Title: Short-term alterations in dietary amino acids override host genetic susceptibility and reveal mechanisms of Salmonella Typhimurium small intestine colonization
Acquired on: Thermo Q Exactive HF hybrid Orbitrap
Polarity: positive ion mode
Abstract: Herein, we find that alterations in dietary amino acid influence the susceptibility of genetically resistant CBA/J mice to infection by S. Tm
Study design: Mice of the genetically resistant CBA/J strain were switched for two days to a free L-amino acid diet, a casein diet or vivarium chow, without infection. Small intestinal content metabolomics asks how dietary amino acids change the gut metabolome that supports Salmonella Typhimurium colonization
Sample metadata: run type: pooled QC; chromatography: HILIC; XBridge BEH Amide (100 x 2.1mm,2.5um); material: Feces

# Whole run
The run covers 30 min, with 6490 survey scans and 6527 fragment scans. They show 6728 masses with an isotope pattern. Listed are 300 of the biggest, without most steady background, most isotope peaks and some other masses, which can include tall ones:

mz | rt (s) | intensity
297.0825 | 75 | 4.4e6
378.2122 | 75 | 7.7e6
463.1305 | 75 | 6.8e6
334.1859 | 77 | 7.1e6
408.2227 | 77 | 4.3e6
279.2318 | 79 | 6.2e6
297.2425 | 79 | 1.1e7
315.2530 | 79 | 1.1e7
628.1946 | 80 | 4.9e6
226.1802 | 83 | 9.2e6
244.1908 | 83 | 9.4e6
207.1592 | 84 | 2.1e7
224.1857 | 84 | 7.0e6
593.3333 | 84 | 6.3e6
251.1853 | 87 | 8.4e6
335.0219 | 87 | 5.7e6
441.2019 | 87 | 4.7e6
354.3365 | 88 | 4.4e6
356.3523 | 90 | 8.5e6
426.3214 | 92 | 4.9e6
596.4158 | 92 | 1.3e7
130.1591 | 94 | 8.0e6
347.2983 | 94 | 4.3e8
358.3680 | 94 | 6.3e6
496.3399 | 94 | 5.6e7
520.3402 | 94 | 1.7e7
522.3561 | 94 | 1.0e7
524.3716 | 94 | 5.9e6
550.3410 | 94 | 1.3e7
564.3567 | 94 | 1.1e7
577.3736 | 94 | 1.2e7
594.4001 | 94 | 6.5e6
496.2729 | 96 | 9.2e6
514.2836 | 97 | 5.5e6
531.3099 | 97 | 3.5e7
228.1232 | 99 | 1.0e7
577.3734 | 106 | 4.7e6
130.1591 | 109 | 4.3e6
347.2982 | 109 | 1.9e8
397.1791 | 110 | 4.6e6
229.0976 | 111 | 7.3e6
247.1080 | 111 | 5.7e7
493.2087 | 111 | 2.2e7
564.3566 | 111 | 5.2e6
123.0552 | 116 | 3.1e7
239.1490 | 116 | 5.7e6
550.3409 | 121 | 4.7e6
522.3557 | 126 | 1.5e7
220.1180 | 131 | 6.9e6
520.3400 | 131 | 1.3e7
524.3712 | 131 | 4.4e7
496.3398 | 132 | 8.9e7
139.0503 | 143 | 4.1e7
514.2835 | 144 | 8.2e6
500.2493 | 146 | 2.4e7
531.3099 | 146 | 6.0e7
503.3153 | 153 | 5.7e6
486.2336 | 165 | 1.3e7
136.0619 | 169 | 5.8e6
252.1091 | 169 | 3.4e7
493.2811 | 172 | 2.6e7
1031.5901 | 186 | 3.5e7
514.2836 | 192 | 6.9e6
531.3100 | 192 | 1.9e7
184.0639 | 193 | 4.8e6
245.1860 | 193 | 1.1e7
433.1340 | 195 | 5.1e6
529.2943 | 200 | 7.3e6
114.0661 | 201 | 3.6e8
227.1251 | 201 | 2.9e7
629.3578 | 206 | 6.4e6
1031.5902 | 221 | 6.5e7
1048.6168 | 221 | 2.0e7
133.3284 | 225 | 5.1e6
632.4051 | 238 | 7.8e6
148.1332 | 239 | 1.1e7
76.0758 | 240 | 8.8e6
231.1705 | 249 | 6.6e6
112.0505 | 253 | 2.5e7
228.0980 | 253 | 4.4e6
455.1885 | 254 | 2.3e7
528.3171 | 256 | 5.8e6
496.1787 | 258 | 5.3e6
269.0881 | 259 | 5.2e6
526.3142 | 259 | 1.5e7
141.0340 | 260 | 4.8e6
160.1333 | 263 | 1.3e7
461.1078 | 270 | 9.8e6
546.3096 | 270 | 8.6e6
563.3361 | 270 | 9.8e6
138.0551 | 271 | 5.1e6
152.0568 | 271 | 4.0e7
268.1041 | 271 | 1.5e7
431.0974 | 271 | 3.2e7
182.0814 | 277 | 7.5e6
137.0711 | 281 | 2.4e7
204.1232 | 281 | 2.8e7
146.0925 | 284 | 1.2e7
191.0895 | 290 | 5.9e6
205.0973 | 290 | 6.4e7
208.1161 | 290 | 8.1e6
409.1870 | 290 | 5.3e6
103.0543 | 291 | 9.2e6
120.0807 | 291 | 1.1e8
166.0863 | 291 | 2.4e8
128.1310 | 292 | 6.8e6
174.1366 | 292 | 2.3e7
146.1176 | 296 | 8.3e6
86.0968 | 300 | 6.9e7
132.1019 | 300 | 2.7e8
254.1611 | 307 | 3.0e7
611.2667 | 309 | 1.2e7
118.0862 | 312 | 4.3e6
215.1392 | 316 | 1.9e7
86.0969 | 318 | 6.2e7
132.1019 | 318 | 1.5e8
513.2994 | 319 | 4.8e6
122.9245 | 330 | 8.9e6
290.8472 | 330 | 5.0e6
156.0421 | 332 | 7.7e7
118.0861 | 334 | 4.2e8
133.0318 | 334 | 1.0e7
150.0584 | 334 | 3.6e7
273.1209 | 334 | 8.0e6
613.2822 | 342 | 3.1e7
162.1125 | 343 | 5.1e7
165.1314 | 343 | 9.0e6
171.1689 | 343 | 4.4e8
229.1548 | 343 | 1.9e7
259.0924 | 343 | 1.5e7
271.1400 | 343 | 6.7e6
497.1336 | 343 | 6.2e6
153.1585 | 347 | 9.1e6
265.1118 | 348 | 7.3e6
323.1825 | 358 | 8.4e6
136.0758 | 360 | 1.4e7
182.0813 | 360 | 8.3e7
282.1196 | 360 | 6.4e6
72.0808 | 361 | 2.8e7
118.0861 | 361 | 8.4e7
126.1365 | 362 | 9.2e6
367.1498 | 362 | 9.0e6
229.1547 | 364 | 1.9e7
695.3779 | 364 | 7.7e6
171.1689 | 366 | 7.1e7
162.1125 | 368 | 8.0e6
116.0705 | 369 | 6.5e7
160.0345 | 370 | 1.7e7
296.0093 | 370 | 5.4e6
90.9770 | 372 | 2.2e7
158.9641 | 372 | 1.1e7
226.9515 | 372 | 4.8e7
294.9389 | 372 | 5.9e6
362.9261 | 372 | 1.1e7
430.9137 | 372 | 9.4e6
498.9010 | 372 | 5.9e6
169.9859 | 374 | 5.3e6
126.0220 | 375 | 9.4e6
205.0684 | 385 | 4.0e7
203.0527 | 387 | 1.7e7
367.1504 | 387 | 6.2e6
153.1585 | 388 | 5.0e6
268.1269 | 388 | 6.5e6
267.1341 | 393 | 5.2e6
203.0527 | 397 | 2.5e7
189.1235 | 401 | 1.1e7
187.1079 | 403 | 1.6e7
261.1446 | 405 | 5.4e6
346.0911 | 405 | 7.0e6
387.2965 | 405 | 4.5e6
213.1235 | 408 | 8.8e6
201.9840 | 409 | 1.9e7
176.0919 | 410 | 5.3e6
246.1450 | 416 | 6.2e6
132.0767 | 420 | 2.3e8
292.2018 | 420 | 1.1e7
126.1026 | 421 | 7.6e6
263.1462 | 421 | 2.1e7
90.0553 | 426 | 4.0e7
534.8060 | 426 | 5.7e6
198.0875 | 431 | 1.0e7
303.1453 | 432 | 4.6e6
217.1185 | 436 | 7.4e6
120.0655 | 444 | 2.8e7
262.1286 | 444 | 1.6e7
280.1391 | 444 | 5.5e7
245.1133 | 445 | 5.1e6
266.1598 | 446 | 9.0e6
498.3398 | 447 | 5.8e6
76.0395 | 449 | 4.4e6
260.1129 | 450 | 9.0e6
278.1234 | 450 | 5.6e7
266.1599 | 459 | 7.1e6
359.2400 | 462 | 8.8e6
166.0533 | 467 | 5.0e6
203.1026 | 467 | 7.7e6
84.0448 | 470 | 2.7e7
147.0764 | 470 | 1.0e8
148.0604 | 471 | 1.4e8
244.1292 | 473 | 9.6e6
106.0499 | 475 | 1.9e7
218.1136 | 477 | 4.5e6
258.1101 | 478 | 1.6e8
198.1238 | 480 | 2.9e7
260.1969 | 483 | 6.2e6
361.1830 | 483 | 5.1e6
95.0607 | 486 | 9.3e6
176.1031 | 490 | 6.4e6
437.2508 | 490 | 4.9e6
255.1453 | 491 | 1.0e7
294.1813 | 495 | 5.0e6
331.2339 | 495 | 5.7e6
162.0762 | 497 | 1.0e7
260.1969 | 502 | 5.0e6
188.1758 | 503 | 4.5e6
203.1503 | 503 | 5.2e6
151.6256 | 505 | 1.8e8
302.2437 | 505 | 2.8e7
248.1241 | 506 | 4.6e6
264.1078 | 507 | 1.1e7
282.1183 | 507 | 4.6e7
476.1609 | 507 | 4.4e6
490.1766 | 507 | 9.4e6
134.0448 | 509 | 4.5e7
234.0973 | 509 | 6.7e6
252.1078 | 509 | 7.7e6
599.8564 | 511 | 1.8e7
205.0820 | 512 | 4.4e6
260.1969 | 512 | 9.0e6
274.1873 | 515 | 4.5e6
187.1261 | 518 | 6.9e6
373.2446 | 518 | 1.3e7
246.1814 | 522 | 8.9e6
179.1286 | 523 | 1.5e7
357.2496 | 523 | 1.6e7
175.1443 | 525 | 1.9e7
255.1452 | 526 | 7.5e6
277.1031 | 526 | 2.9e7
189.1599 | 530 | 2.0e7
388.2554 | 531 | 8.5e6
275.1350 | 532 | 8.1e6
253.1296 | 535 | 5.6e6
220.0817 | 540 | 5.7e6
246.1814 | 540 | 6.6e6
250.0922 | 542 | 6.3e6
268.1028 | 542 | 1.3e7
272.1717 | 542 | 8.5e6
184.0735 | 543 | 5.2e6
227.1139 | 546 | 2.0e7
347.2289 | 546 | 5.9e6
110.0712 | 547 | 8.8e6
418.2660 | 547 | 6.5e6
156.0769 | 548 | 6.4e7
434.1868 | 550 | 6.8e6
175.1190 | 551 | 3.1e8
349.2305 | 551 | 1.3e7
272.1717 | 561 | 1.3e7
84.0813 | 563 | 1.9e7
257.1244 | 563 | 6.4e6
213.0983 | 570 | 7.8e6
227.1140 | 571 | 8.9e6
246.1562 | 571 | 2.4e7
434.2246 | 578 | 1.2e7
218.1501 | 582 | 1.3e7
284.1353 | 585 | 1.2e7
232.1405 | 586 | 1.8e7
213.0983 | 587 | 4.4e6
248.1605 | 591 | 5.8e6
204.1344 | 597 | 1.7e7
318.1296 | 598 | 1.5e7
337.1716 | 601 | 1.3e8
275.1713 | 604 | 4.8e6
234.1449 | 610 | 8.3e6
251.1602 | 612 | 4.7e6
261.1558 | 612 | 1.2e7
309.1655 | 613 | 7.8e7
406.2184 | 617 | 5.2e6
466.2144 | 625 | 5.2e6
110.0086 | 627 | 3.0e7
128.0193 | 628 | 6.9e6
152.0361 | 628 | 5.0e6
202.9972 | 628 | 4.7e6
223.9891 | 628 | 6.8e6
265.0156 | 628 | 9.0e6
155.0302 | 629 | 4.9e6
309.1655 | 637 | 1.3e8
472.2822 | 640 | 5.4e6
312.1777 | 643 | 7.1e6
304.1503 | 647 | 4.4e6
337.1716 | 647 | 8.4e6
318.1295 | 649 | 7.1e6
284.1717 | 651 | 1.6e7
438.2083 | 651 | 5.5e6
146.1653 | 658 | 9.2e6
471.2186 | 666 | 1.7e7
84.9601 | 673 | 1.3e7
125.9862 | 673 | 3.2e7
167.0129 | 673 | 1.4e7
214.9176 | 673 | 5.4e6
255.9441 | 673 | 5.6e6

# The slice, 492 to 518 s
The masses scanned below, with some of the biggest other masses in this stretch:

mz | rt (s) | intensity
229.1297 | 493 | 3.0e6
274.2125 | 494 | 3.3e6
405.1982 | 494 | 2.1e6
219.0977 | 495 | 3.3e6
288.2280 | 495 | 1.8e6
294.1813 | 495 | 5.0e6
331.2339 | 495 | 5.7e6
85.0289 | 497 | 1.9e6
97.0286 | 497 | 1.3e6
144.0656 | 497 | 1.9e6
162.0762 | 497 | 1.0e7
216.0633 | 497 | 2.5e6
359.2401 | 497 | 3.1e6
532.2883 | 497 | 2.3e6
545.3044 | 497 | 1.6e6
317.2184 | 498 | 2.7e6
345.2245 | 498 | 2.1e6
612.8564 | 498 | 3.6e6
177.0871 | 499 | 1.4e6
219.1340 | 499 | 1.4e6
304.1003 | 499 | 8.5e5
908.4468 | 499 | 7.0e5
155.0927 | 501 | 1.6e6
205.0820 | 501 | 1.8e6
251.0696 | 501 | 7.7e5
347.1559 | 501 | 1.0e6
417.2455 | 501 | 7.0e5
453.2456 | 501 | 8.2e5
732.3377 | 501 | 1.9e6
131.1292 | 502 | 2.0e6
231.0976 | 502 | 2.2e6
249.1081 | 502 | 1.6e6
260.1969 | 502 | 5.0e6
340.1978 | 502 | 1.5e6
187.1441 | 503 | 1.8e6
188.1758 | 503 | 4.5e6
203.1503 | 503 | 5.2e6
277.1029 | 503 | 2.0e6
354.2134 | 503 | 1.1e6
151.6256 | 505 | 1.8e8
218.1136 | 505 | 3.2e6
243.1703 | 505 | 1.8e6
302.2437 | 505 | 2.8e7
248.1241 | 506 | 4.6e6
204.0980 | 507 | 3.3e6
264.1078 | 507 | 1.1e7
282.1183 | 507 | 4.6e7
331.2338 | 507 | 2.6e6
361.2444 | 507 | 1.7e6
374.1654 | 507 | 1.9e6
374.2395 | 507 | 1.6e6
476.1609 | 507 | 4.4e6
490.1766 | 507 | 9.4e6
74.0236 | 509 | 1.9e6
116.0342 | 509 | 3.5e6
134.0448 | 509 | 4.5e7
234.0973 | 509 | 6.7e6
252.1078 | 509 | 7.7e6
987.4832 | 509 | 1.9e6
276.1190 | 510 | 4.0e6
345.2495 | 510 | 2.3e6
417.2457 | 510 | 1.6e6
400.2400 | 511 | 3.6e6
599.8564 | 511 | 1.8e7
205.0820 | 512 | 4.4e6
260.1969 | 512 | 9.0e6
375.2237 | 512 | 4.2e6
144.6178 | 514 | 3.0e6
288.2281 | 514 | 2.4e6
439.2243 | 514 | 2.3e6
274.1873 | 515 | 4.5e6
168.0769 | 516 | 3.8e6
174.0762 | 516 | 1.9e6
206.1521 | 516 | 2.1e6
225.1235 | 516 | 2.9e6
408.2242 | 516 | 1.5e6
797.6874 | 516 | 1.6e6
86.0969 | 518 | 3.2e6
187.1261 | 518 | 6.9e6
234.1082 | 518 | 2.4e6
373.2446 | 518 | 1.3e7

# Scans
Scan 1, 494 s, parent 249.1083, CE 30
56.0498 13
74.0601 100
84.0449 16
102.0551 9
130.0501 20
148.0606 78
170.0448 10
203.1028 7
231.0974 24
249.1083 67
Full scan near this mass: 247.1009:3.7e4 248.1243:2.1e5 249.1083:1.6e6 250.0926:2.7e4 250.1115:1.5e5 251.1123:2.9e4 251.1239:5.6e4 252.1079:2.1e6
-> [M+H]+ of C9H16N2O6; probably Thr-Glu, CC(O)C(N)C(=O)NC(CCC(=O)O)C(=O)O or a near isomer. Confidence 0.71. Likely class: Carboxylic acids and derivatives.
Annotated peaks:
  56.0498 = C3H6N+
  74.0601 = C3H8NO+
  84.0449 = C4H6NO+
  102.0551 = C4H8NO2+
  130.0501 = C5H8NO3+
  148.0606 = C5H10NO4+
  170.0448 = C7H8NO4+
  203.1028 = C8H15N2O4+
  231.0974 = C9H15N2O5+
  249.1083 = C9H17N2O6+ precursor

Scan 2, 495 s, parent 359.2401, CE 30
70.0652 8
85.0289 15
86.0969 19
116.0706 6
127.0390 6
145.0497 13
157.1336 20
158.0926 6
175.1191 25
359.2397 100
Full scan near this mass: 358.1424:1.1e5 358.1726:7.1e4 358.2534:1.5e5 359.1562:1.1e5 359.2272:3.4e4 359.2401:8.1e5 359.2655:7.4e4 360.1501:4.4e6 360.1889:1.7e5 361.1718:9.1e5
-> Level 4: C15H30N6O4 | [M+H]+.
Annotated peaks:
  70.0652 = C4H8N+
  85.0289 = C4H5O2+
  86.0969 = C5H12N+
  116.0706 = C5H10NO2+
  127.0390 = C6H7O3+
  145.0497 = C6H9O4+
  157.1336 = C8H17N2O+
  158.0926 = C6H12N3O2+
  175.1191 = C6H15N4O2+
  359.2397 = C15H31N6O4+ precursor

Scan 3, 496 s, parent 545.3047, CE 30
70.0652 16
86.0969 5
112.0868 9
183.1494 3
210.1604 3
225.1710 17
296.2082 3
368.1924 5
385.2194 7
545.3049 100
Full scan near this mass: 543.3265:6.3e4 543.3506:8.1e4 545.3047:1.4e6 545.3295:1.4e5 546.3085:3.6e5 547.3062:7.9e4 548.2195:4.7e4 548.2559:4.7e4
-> Formula only (level 4): C22H40N8O8, [M+H]+.
Annotated peaks:
  70.0652 = C4H8N+
  86.0969 = C5H12N+
  112.0868 = C5H10N3+
  183.1494 = C10H19N2O+
  210.1604 = C11H20N3O+
  225.1710 = C11H21N4O+
  296.2082 = C14H26N5O2+
  368.1924 = C16H26N5O5+
  385.2194 = C16H29N6O5+
  545.3049 = C22H41N8O8+ precursor

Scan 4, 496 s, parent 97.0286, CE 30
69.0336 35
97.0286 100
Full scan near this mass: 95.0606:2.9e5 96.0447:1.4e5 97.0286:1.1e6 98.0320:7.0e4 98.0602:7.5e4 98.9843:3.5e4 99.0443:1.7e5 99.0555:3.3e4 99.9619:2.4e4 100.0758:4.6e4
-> Ion formula probably C5H5O2+. Confidence 0.73.
Annotated peaks:
  69.0336 = C4H5O+
  97.0286 = C5H5O2+ precursor
Candidates for C5H4O2 [M+H]+, with the chance of each:
  Furfural, O=Cc1ccco1 (14%)
  none of these (86%)

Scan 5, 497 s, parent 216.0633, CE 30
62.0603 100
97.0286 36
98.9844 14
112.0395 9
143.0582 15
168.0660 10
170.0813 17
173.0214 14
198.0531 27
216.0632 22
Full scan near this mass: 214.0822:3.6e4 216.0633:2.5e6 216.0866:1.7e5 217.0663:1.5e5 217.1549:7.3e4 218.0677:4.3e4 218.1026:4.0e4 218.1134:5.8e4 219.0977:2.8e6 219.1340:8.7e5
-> Likely glycerol-3-phosphoethanolamine, NCCOP(=O)(O)OCC(O)CO (C5H14NO6P, [M+H]+). Confidence 0.83.
Annotated peaks:
  62.0603 = C2H8NO+
  97.0286 = C5H5O2+
  98.9844 = H4O4P+
  112.0395 = C5H6NO2+
  173.0214 = C3H10O6P+
  198.0531 = C5H13NO5P+
  216.0632 = C5H15NO6P+ precursor
Candidates for C5H14NO6P [M+H]+, with the chance of each:
  glycerol-3-phosphoethanolamine, NCCOP(=O)(O)OCC(O)CO (83%)
  none of these (17%)

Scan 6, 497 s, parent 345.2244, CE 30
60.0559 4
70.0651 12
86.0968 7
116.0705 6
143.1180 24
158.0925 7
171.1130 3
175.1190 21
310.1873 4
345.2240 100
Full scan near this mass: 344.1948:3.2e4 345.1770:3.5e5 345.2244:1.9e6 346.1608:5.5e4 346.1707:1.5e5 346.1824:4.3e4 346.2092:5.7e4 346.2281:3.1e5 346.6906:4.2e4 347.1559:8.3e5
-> Tentatively Gly-Ile-Arg, CCC(C)C(NC(=O)CN)C(=O)NC(CCCN=C(N)N)C(=O)O or a related isomer (C14H28N6O4, [M+H]+). Confidence 0.52. Likely class: Polypeptides.
Annotated peaks:
  70.0651 = C4H8N+
  86.0968 = C5H12N+
  116.0705 = C5H10NO2+
  143.1180 = C7H15N2O+
  158.0925 = C6H12N3O2+
  171.1130 = C8H15N2O2+
  175.1190 = C6H15N4O2+
  310.1873 = C14H24N5O3+
  345.2240 = C14H29N6O4+ precursor

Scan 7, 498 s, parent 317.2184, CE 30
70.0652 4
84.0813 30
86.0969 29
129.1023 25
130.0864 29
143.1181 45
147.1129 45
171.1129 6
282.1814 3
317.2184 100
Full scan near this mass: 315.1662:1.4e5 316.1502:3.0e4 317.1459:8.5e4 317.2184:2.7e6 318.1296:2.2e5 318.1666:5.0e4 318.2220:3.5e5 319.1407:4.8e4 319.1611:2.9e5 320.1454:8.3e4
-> Tentatively alanylvalyllysine, CC(N)C(=O)NC(C(=O)NC(CCCCN)C(=O)O)C(C)C or a related isomer (C14H28N4O4, [M+H]+). Confidence 0.50. Likely class: Polypeptides.
Annotated peaks:
  70.0652 = C4H8N+
  84.0813 = C5H10N+
  86.0969 = C5H12N+
  129.1023 = C6H13N2O+
  130.0864 = C6H12NO2+
  143.1181 = C7H15N2O+
  147.1129 = C6H15N2O2+
  171.1129 = C8H15N2O2+
  282.1814 = C14H24N3O3+
  317.2184 = C14H29N4O4+ precursor
Candidates for C14H28N4O4 [M+H]+, with the chance of each:
  alanylvalyllysine, CC(N)C(=O)NC(C(=O)NC(CCCCN)C(=O)O)C(C)C (14%)
  none of these (86%)

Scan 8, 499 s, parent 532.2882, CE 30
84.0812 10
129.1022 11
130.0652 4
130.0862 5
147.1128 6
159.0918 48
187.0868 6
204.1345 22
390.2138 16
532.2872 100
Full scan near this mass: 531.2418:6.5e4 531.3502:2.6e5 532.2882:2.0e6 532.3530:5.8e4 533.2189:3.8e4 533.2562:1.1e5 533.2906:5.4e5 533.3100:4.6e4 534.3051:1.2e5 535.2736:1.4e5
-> Tentatively CC(N)C(=O)NC(C)C(=O)NC(Cc1c[nH]c2ccccc12)C(=O)NCC(=O)NC(CCCCN)C(=O)O or a related isomer (C25H37N7O6, [M+H]+). Confidence 0.69. Likely class: Polypeptides.
Annotated peaks:
  84.0812 = C5H10N+
  129.1022 = C6H13N2O+
  130.0652 = C9H8N+
  130.0862 = C6H12NO2+
  147.1128 = C6H15N2O2+
  159.0918 = C10H11N2+
  187.0868 = C11H11N2O+
  204.1345 = C8H18N3O3+
  390.2138 = C19H28N5O4+
  532.2872 = C25H38N7O6+ precursor

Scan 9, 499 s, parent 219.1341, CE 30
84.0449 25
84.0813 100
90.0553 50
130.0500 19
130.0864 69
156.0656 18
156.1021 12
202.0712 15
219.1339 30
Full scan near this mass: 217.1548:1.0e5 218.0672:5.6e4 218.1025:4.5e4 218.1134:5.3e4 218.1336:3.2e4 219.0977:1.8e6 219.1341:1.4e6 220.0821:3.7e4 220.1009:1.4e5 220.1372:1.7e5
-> Ion C9H19N2O4+, likely [M+H]+ of C9H18N2O4; structure open. Confidence 0.94. Likely class: Carboxylic acids and derivatives.
Annotated peaks:
  84.0449 = C4H6NO+
  84.0813 = C5H10N+
  90.0553 = C3H8NO2+
  130.0500 = C5H8NO3+
  130.0864 = C6H12NO2+
  156.0656 = C7H10NO3+
  156.1021 = C8H14NO2+
  219.1339 = C9H19N2O4+ precursor

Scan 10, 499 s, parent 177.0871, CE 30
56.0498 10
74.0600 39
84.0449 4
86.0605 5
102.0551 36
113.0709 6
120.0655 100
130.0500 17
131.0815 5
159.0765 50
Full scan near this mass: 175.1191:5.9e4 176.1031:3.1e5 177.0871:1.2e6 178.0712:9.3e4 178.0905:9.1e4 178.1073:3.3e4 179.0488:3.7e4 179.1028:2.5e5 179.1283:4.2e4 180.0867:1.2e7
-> [M+H]+ of C6H12N2O4; probably Glycyl-dl-threonine, CC(O)C(NC(=O)CN)C(=O)O or a near isomer. Confidence 0.75. Likely class: Carboxylic acids and derivatives.
Annotated peaks:
  56.0498 = C3H6N+
  74.0600 = C3H8NO+
  84.0449 = C4H6NO+
  86.0605 = C4H8NO+
  102.0551 = C4H8NO2+
  113.0709 = C5H9N2O+
  120.0655 = C4H10NO3+
  130.0500 = C5H8NO3+
  131.0815 = C5H11N2O2+
  159.0765 = C6H11N2O3+

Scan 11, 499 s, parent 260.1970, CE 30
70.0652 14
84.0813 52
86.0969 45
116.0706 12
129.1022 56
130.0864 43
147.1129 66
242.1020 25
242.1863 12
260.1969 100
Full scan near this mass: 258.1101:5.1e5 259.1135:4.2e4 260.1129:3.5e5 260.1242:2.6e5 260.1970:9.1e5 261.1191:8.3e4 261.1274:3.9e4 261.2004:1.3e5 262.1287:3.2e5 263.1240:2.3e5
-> Ion formula C12H26N3O3+; adduct and structure open. Confidence 1.00. Likely class: Carboxylic acids and derivatives.
Annotated peaks:
  70.0652 = C4H8N+
  84.0813 = C5H10N+
  86.0969 = C5H12N+
  116.0706 = C5H10NO2+
  129.1022 = C6H13N2O+
  130.0864 = C6H12NO2+
  147.1129 = C6H15N2O2+
  242.1863 = C12H24N3O2+
  260.1969 = C12H26N3O3+ precursor

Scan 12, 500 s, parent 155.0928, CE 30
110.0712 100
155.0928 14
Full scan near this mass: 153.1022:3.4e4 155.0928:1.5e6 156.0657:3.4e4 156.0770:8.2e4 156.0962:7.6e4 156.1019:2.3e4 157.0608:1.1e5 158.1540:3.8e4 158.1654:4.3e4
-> Ion C6H11N4O+, likely [M+H]+ of C6H10N4O; structure open. Confidence 1.00.
Annotated peaks:
  110.0712 = C5H8N3+
  155.0928 = C6H11N4O+ precursor
Candidates for C6H10N4O [M+H]+, with the chance of each:
  2-amino-3-(1H-imidazol-5-yl)propanimidic acid, N=C(O)C(N)Cc1cnc[nH]1 (41%)
  none of these (59%)

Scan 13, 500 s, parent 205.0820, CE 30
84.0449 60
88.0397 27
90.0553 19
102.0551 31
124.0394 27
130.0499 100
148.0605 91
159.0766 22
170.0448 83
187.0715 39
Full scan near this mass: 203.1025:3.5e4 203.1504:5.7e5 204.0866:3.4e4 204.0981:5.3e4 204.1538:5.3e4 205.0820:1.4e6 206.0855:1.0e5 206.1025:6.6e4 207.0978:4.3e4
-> [M+H]+ of C7H12N2O5; probably glycyl-glutamate, NCC(=O)NC(CCC(=O)O)C(=O)O or a near isomer. Confidence 0.75. Likely class: Carboxylic acids and derivatives.
Annotated peaks:
  84.0449 = C4H6NO+
  88.0397 = C3H6NO2+
  90.0553 = C3H8NO2+
  102.0551 = C4H8NO2+
  124.0394 = C6H6NO2+
  130.0499 = C5H8NO3+
  148.0605 = C5H10NO4+
  159.0766 = C6H11N2O3+
  170.0448 = C7H8NO4+
  187.0715 = C7H11N2O4+

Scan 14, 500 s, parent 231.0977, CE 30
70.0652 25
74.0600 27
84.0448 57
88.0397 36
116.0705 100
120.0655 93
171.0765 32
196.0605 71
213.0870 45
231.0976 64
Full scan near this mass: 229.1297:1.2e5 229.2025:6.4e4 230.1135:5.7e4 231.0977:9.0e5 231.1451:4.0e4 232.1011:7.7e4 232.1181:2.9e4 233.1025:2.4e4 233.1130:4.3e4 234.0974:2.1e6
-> Elutes with scan 1, and the two masses fit one molecule, C9H16N2O6, as [M+H]+ there and [M+H-H2O]+ here. That would make the ion C9H15N2O5+.
Annotated peaks:
  70.0652 = C4H8N+
  74.0600 = C3H8NO+
  84.0448 = C4H6NO+
  88.0397 = C3H6NO2+
  116.0705 = C5H10NO2+
  120.0655 = C4H10NO3+
  171.0765 = C7H11N2O3+
  196.0605 = C9H10NO4+
  213.0870 = C9H13N2O4+
  231.0976 = C9H15N2O5+ precursor

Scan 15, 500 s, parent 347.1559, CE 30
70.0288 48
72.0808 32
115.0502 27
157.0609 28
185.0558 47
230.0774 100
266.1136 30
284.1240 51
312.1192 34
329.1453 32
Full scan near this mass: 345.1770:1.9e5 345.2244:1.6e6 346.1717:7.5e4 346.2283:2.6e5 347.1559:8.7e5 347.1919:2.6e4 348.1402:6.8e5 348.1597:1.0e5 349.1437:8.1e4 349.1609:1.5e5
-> Ion C13H23N4O7+, likely [M+H]+ of C13H22N4O7; structure open. Confidence 0.99.
Annotated peaks:
  70.0288 = C3H4NO+
  72.0808 = C4H10N+
  115.0502 = C4H7N2O2+
  157.0609 = C6H9N2O3+
  185.0558 = C7H9N2O4+
  230.0774 = C8H12N3O5+
  266.1136 = C12H16N3O4+
  284.1240 = C12H18N3O5+
  312.1192 = C13H18N3O6+
  329.1453 = C13H21N4O6+

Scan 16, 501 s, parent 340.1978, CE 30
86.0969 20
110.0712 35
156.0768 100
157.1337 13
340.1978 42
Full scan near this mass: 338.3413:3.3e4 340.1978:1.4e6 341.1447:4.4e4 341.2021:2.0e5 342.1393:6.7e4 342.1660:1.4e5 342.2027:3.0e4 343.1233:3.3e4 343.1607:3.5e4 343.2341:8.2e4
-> Ion C15H26N5O4+, likely [M+H]+ of C15H25N5O4; structure open. Confidence 0.98. Likely class: Polypeptides.
Annotated peaks:
  86.0969 = C5H12N+
  110.0712 = C5H8N3+
  156.0768 = C6H10N3O2+
  157.1337 = C8H17N2O+
  340.1978 = C15H26N5O4+ precursor
Candidates for C15H25N5O4 [M+H]+, with the chance of each:
  CCC(C)C(NC(=O)C(C)N)C(=O)NC(Cc1cnc[nH]1)C(=O)O (46%)
  CC(C)CC(NC(=O)C(C)N)C(=O)NC(Cc1cnc[nH]1)C(=O)O (5%)
  none of these (49%)

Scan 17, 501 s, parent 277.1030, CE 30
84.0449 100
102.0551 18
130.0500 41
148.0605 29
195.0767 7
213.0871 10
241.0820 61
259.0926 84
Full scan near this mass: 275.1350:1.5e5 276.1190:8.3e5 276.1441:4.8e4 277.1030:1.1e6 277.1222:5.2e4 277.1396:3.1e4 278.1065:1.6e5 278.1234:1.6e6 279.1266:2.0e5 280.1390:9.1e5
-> Ion C10H17N2O7+, likely [M+H]+ of C10H16N2O7; structure open. Confidence 0.94. Likely class: Carboxylic acids and derivatives.
Annotated peaks:
  84.0449 = C4H6NO+
  102.0551 = C4H8NO2+
  130.0500 = C5H8NO3+
  148.0605 = C5H10NO4+
  195.0767 = C9H11N2O3+
  213.0871 = C9H13N2O4+
  241.0820 = C10H13N2O5+
  259.0926 = C10H15N2O6+
Candidates for C10H16N2O7 [M+H]+, with the chance of each:
  Glu-glu, NC(CCC(=O)O)C(=O)NC(CCC(=O)O)C(=O)O (19%)
  .gamma.-Glutamyl-L-glutamic Acid, NC(CCC(=O)NC(CCC(=O)O)C(=O)O)C(=O)O (4%)
  none of these (77%)

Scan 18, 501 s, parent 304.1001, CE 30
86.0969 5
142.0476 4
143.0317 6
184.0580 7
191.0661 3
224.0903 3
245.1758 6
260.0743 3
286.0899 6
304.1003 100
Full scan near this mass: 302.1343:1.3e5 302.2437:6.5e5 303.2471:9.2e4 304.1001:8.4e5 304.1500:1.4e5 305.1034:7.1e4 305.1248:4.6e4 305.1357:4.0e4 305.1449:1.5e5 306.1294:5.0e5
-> Ion C10H19NNaO8+, likely [M+Na]+ of C10H19NO8; structure open. Confidence 1.00.
Annotated peaks:
  86.0969 = C5H12N+
  142.0476 = C4H9NNaO3+
  143.0317 = C4H8NaO4+
  184.0580 = C6H11NNaO4+
  224.0903 = C9H15NNaO4+
  260.0743 = C8H15NNaO7+
  286.0899 = C10H17NNaO7+
  304.1003 = C10H19NNaO8+ precursor
Candidates for C10H19NO8 [M+Na]+, with the chance of each:
  CC(O)C(NC(C=O)C(O)C(O)C(O)CO)C(=O)O (in silico) (12%)
  CC(O)C(NCC1(O)OCC(O)C(O)C1O)C(=O)O (5%)
  none of these (83%)

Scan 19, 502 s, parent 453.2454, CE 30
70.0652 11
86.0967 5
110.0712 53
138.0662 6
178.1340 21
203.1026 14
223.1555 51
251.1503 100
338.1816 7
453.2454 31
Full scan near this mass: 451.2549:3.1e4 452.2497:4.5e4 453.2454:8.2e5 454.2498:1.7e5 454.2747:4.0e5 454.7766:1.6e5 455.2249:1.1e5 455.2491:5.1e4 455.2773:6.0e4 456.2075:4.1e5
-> Ion C20H33N6O6+, likely [M+H]+ of C20H32N6O6; structure open. Confidence 0.98. Likely class: Polypeptides.
Annotated peaks:
  70.0652 = C4H8N+
  86.0967 = C5H12N+
  110.0712 = C5H8N3+
  138.0662 = C6H8N3O+
  178.1340 = C10H16N3+
  203.1026 = C8H15N2O4+
  223.1555 = C11H19N4O+
  251.1503 = C12H19N4O2+
  338.1816 = C15H24N5O4+
  453.2454 = C20H33N6O6+ precursor

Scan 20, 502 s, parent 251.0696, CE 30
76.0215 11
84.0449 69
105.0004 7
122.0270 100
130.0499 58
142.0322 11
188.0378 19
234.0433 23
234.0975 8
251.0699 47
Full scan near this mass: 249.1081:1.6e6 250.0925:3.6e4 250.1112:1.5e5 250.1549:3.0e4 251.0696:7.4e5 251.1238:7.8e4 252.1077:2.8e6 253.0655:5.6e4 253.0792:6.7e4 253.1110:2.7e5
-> Ion C8H15N2O5S+, likely [M+H]+ of C8H14N2O5S; structure open. Confidence 0.99. Likely class: Carboxylic acids and derivatives.
Annotated peaks:
  76.0215 = C2H6NS+
  84.0449 = C4H6NO+
  105.0004 = C3H5O2S+
  122.0270 = C3H8NO2S+
  130.0499 = C5H8NO3+
  142.0322 = C6H8NOS+
  188.0378 = C7H10NO3S+
  234.0433 = C8H12NO5S+
  251.0699 = C8H15N2O5S+ precursor

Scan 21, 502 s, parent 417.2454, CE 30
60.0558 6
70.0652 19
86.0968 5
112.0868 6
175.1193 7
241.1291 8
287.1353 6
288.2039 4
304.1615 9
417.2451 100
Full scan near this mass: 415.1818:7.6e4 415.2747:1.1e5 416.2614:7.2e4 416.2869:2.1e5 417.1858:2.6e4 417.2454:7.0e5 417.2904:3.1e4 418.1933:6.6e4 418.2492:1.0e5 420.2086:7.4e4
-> Tentatively Arg-Glu-Ile, CCC(C)C(NC(=O)C(CCC(=O)O)NC(=O)C(N)CCCN=C(N)N)C(=O)O or a related isomer (C17H32N6O6, [M+H]+). Confidence 0.52. Likely class: Polypeptides.
Annotated peaks:
  70.0652 = C4H8N+
  86.0968 = C5H12N+
  112.0868 = C5H10N3+
  175.1193 = C6H15N4O2+
  241.1291 = C10H17N4O3+
  287.1353 = C11H19N4O5+
  288.2039 = C12H26N5O3+
  304.1615 = C11H22N5O5+
  417.2451 = C17H33N6O6+ precursor
Candidates for C17H32N6O6 [M+H]+, with the chance of each:
  Arg-Glu-Ile, CCC(C)C(NC(=O)C(CCC(=O)O)NC(=O)C(N)CCCN=C(N)N)C(=O)O (17%)
  Arg-Glu-Leu, CC(C)CC(NC(=O)C(CCC(=O)O)NC(=O)C(N)CCCN=C(N)N)C(=O)O (11%)
  none of these (72%)

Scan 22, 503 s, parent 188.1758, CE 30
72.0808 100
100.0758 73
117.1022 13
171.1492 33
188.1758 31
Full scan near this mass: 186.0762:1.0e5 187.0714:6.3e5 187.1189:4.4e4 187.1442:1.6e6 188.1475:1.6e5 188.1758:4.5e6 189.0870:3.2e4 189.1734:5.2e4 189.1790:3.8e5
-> N1-Acetylspermidine, C9H21N3O, [M+H]+, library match (level 2). SMILES CC(=O)NCCCNCCCCN. Belongs to Organic acids and derivatives > Carboximidic acids and derivatives.
Annotated peaks:
  72.0808 = C4H10N+
  100.0758 = C5H10NO+
  117.1022 = C5H13N2O+
  171.1492 = C9H19N2O+
  188.1758 = C9H22N3O+ precursor

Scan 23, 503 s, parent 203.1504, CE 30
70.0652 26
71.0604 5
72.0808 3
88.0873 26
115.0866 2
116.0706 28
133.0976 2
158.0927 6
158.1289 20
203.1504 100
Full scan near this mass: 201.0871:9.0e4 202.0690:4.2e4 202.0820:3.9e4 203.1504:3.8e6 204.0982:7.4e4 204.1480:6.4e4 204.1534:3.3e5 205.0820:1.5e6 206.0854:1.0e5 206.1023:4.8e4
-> Tentatively Symmetric dimethylarginine, CN=C(NC)NCCCC(N)C(=O)O (C8H18N4O2, [M+H]+). Confidence 0.53. Likely class: Carboxylic acids and derivatives.
Annotated peaks:
  70.0652 = C4H8N+
  71.0604 = C3H7N2+
  72.0808 = C4H10N+
  88.0873 = C3H10N3+
  115.0866 = C5H11N2O+
  116.0706 = C5H10NO2+
  133.0976 = C5H13N2O2+
  158.0927 = C6H12N3O2+
  158.1289 = C7H16N3O+
  203.1504 = C8H19N4O2+ precursor
Candidates for C8H18N4O2 [M+H]+, with the chance of each:
  Symmetric dimethylarginine, CN=C(NC)NCCCC(N)C(=O)O (53%)
  N,N-dimethylarginine, [H]N=C(NCCCC(N)C(=O)O)N(C)C (12%)
  none of these (35%)

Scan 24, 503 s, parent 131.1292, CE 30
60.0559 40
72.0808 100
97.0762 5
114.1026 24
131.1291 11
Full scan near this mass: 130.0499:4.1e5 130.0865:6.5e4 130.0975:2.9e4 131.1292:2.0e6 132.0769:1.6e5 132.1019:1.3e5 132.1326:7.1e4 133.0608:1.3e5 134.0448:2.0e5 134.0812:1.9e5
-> C5H14N4, seen as [M+H]+; assigned to Agmatine, N=C(N)NCCCCN. Confidence 0.95. Likely class: Organonitrogen compounds.
Annotated peaks:
  72.0808 = C4H10N+
  114.1026 = C5H12N3+
  131.1291 = C5H15N4+ precursor
Candidates for C5H14N4 [M+H]+, with the chance of each:
  Agmatine, N=C(N)NCCCCN (95%)
  none of these (5%)

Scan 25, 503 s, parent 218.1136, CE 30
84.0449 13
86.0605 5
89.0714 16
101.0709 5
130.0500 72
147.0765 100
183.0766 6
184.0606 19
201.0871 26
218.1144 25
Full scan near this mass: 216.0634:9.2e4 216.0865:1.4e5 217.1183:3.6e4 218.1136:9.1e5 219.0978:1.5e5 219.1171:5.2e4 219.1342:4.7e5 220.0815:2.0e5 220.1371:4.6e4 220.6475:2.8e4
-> Putatively Alanyl-l-glutamine (C8H15N3O4, [M+H]+): CC(N)C(=O)NC(CCC(N)=O)C(=O)O A positional isomer or stereoisomer could give the same spectrum. (Organic acids and derivatives > Carboxylic acids and derivatives).
Annotated peaks:
  84.0449 = C4H6NO+
  89.0714 = C3H9N2O+
  101.0709 = C4H9N2O+
  130.0500 = C5H8NO3+
  147.0765 = C5H11N2O3+
  183.0766 = C8H11N2O3+
  201.0871 = C8H13N2O4+
  218.1144 = C8H16N3O4+ precursor

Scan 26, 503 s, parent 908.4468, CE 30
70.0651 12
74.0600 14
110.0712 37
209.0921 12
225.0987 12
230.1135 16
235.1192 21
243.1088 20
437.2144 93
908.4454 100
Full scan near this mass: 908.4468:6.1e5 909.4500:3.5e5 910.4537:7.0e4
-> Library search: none. Formula: undetermined. Fragments with one fitting formula: 110.0712 C5H8N3+, 74.0600 C3H8NO+, 70.0651 C4H8N+.

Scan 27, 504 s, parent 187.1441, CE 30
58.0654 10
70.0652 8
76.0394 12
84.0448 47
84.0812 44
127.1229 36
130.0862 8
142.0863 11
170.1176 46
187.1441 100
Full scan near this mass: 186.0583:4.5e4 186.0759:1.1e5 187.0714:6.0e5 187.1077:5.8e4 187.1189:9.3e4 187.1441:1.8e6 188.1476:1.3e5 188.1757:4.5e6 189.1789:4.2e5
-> Ion formula C9H19N2O2+; adduct and structure open. Confidence 1.00.
Annotated peaks:
  58.0654 = C3H8N+
  70.0652 = C4H8N+
  76.0394 = C2H6NO2+
  84.0448 = C4H6NO+
  84.0812 = C5H10N+
  127.1229 = C7H15N2+
  130.0862 = C6H12NO2+
  142.0863 = C7H12NO2+
  170.1176 = C9H16NO2+
  187.1441 = C9H19N2O2+ precursor

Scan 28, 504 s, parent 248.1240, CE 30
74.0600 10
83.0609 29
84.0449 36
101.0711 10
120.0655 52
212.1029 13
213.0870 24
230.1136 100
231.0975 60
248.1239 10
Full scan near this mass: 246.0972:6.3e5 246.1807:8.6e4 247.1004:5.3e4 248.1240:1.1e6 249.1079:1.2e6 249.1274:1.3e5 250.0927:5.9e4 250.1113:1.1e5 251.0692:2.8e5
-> Tentatively Glutaminyl-threonine, CC(O)C(NC(=O)C(N)CCC(N)=O)C(=O)O or a related isomer (C9H17N3O5, [M+H]+). Confidence 0.59. Likely class: Carboxylic acids and derivatives.
Annotated peaks:
  74.0600 = C3H8NO+
  83.0609 = C4H7N2+
  84.0449 = C4H6NO+
  101.0711 = C4H9N2O+
  120.0655 = C4H10NO3+
  212.1029 = C9H14N3O3+
  213.0870 = C9H13N2O4+
  230.1136 = C9H16N3O4+
  231.0975 = C9H15N2O5+
  248.1239 = C9H18N3O5+ precursor

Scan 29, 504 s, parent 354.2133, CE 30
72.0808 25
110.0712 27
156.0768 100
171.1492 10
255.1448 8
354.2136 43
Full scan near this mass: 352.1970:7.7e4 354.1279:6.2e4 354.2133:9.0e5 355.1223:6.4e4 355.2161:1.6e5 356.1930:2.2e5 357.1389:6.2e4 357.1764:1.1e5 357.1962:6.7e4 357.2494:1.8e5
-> Tentatively CC(C)C(N)C(=O)NC(C(=O)NC(Cc1cnc[nH]1)C(=O)O)C(C)C or a related isomer (C16H27N5O4, [M+H]+). Confidence 0.62. Likely class: Polypeptides.
Annotated peaks:
  72.0808 = C4H10N+
  110.0712 = C5H8N3+
  156.0768 = C6H10N3O2+
  171.1492 = C9H19N2O+
  255.1448 = C11H19N4O3+
  354.2136 = C16H28N5O4+ precursor

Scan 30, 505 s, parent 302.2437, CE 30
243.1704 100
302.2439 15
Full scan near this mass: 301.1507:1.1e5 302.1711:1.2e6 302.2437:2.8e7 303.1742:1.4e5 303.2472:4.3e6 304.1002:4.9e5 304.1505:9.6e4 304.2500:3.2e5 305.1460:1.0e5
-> Ion formula probably C15H32N3O3+. Confidence 0.64.
Annotated peaks:
  243.1704 = C12H23N2O3+
  302.2439 = C15H32N3O3+ precursor

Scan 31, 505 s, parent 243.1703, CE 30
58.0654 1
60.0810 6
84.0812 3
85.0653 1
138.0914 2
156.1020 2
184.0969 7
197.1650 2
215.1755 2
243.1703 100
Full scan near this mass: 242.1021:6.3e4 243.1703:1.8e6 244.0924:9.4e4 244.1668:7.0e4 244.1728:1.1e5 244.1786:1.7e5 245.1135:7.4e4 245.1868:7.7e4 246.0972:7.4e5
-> Comes out with scan 30, whose fragments include this mass, so it may be a piece formed before the scan. Without that clue: Ion formula probably C12H23N2O3+. Confidence 0.78.
Annotated peaks:
  58.0654 = C3H8N+
  60.0810 = C3H10N+
  84.0812 = C5H10N+
  85.0653 = C5H9O+
  138.0914 = C8H12NO+
  156.1020 = C8H14NO2+
  184.0969 = C9H14NO3+
  197.1650 = C11H21N2O+
  215.1755 = C11H23N2O2+
  243.1703 = C12H23N2O3+ precursor

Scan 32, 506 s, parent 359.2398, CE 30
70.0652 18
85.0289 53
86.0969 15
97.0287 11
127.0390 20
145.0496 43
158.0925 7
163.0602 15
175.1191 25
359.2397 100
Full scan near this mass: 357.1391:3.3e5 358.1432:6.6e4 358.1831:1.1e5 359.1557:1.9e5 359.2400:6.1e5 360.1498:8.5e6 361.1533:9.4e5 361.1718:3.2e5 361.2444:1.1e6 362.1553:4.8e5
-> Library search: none. Formula: undetermined. Fragments with one fitting formula: 158.0925 C6H12N3O2+, 145.0496 C6H9O4+, 127.0390 C6H7O3+, 97.0287 C5H5O2+, 86.0969 C5H12N+, 85.0289 C4H5O2+, 70.0652 C4H8N+.

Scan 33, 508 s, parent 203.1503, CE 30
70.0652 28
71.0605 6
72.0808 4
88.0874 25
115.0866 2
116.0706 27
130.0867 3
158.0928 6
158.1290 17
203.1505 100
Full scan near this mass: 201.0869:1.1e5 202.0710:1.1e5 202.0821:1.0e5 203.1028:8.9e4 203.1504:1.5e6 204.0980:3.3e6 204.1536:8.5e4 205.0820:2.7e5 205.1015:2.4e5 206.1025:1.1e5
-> Tentatively Symmetric dimethylarginine, CN=C(NC)NCCCC(N)C(=O)O (C8H18N4O2, [M+H]+). Confidence 0.52. Likely class: Carboxylic acids and derivatives.
Annotated peaks:
  70.0652 = C4H8N+
  71.0605 = C3H7N2+
  72.0808 = C4H10N+
  88.0874 = C3H10N3+
  115.0866 = C5H11N2O+
  116.0706 = C5H10NO2+
  130.0867 = C6H12NO2+
  158.0928 = C6H12N3O2+
  158.1290 = C7H16N3O+
  203.1505 = C8H19N4O2+ precursor
Candidates for C8H18N4O2 [M+H]+, with the chance of each:
  Symmetric dimethylarginine, CN=C(NC)NCCCC(N)C(=O)O (52%)
  N,N-dimethylarginine, [H]N=C(NCCCC(N)C(=O)O)N(C)C (12%)
  none of these (36%)

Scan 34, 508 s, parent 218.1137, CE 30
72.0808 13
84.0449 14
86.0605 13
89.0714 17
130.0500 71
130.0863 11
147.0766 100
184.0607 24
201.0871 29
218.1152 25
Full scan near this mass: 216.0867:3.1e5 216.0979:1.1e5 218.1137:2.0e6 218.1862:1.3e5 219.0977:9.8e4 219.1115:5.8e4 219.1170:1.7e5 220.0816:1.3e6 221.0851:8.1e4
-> Tentatively Alanyl-l-glutamine, CC(N)C(=O)NC(CCC(N)=O)C(=O)O or a related isomer (C8H15N3O4, [M+H]+). Confidence 0.63. Likely class: Carboxylic acids and derivatives.
Annotated peaks:
  72.0808 = C4H10N+
  84.0449 = C4H6NO+
  86.0605 = C4H8NO+
  89.0714 = C3H9N2O+
  130.0500 = C5H8NO3+
  130.0863 = C6H12NO2+
  147.0766 = C5H11N2O3+
  201.0871 = C8H13N2O4+
  218.1152 = C8H16N3O4+ precursor

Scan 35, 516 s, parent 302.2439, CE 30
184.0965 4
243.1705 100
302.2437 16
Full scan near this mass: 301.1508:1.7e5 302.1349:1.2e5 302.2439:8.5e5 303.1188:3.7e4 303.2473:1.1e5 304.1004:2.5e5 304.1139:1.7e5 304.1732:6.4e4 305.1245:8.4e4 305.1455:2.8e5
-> Ion formula probably C15H32N3O3+. Confidence 0.64.
Annotated peaks:
  243.1705 = C12H23N2O3+
  302.2437 = C15H32N3O3+ precursor

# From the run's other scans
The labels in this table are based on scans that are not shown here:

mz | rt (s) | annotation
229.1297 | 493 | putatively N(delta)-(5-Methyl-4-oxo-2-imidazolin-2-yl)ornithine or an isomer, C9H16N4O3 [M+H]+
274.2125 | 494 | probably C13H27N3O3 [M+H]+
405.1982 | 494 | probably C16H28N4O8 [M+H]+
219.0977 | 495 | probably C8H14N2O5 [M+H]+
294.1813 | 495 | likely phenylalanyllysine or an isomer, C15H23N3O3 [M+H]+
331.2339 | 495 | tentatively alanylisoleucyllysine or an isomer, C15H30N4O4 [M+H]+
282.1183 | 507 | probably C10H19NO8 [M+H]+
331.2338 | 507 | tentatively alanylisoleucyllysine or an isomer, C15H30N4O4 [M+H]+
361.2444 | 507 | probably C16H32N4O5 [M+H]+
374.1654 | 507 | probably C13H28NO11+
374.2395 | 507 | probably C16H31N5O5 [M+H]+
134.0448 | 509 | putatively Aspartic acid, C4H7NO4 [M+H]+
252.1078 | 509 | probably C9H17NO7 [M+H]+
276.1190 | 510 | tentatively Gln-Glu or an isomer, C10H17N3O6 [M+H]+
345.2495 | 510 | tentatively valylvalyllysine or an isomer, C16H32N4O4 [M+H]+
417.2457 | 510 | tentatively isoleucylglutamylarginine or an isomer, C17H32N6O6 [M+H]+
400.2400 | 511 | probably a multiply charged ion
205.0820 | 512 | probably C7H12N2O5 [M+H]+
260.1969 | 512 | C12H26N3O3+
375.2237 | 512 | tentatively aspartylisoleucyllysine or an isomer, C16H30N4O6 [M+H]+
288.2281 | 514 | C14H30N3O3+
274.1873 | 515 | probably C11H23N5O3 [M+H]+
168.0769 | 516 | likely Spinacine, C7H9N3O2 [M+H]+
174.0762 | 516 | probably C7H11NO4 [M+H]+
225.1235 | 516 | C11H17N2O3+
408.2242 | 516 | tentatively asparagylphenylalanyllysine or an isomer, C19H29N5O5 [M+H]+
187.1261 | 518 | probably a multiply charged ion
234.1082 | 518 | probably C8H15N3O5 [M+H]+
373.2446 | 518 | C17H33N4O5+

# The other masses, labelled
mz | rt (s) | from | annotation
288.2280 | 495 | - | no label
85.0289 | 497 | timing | probably an in-source fragment of the molecule that gives 359.2401 (C15H30N6O4)
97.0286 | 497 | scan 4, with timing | C5H5O2+, probably an in-source fragment of the molecule that gives 216.0633 (likely glycerol-3-phosphoethanolamine)
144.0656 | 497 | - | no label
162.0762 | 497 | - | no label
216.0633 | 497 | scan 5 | likely glycerol-3-phosphoethanolamine, C5H14NO6P [M+H]+
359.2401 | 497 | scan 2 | probably C15H30N6O4 [M+H]+
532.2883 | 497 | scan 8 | tentatively CC(N)C(=O)NC(C)C(=O)NC(Cc1c[nH]c2ccccc12)C(=O)NCC(=O)NC(CCCCN)C(=O)O or an isomer, C25H37N7O6 [M+H]+
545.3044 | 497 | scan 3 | probably C22H40N8O8 [M+H]+
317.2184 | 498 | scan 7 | tentatively alanylvalyllysine or an isomer, C14H28N4O4 [M+H]+
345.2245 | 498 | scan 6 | tentatively Gly-Ile-Arg or an isomer, C14H28N6O4 [M+H]+
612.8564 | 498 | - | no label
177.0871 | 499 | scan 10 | likely Glycyl-dl-threonine or an isomer, C6H12N2O4 [M+H]+
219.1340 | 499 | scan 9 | probably C9H18N2O4 [M+H]+
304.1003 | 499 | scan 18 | probably C10H19NO8 [M+Na]+
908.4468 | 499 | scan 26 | no label
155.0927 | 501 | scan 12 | probably C6H10N4O [M+H]+
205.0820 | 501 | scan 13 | likely glycyl-glutamate or an isomer, C7H12N2O5 [M+H]+
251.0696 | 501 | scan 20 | probably C8H14N2O5S [M+H]+
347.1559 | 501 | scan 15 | probably C13H22N4O7 [M+H]+
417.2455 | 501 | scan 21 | tentatively Arg-Glu-Ile or an isomer, C17H32N6O6 [M+H]+
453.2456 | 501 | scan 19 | probably C20H32N6O6 [M+H]+
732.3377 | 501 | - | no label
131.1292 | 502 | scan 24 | Agmatine, C5H14N4 [M+H]+
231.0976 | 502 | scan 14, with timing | probably [M+H-H2O]+ of the molecule that gives 249.1081 (likely Thr-Glu or an isomer)
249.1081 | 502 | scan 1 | likely Thr-Glu or an isomer, C9H16N2O6 [M+H]+
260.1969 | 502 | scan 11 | C12H26N3O3+
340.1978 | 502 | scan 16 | probably C15H25N5O4 [M+H]+
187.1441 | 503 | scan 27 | C9H19N2O2+
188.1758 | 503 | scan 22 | putatively N1-Acetylspermidine, C9H21N3O [M+H]+
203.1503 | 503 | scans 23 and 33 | tentatively Symmetric dimethylarginine, C8H18N4O2 [M+H]+
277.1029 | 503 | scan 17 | probably C10H16N2O7 [M+H]+
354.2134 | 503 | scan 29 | tentatively CC(C)C(N)C(=O)NC(C(=O)NC(Cc1cnc[nH]1)C(=O)O)C(C)C or an isomer, C16H27N5O4 [M+H]+
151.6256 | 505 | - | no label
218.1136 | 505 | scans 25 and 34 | putatively Alanyl-l-glutamine, C8H15N3O4 [M+H]+
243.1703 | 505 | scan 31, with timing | C12H23N2O3+, probably an in-source fragment of the molecule that gives 302.2437 (tentatively C15H32N3O3+)
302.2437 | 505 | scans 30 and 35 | tentatively C15H32N3O3+
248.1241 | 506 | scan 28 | tentatively Glutaminyl-threonine or an isomer, C9H17N3O5 [M+H]+
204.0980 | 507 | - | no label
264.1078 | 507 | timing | probably [M+H-H2O]+ of the molecule that gives 282.1183 (C10H19NO8)
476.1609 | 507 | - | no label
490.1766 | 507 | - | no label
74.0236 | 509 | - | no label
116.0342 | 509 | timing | probably [M+H-H2O]+ of the molecule that gives 134.0448 (putatively Aspartic acid)
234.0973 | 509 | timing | probably [M+H-H2O]+ of the molecule that gives 252.1078 (C9H17NO7)
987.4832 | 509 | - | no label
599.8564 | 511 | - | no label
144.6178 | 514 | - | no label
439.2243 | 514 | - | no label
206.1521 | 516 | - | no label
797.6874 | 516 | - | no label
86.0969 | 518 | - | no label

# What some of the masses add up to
- At 497 s, 2 masses probably come from one molecule, likely glycerol-3-phosphoethanolamine (C5H14NO6P): 216.0633 [M+H]+ and 97.0286 fragment.
- At 497 s, 2 masses probably come from one molecule, C15H30N6O4: 359.2401 [M+H]+ and 85.0289 fragment.
- At 502 s, 2 masses probably come from one molecule, likely Thr-Glu or an isomer (C9H16N2O6): 249.1081 [M+H]+ and 231.0976 [M+H-H2O]+.
- At 507 s, 2 masses probably come from one molecule, C10H19NO8: 282.1183 [M+H]+ and 264.1078 [M+H-H2O]+.
- At 509 s, 2 masses probably come from one molecule, putatively Aspartic acid (C4H7NO4): 134.0448 [M+H]+ and 116.0342 [M+H-H2O]+.
- At 509 s, 2 masses probably come from one molecule, C9H17NO7: 252.1078 [M+H]+ and 234.0973 [M+H-H2O]+.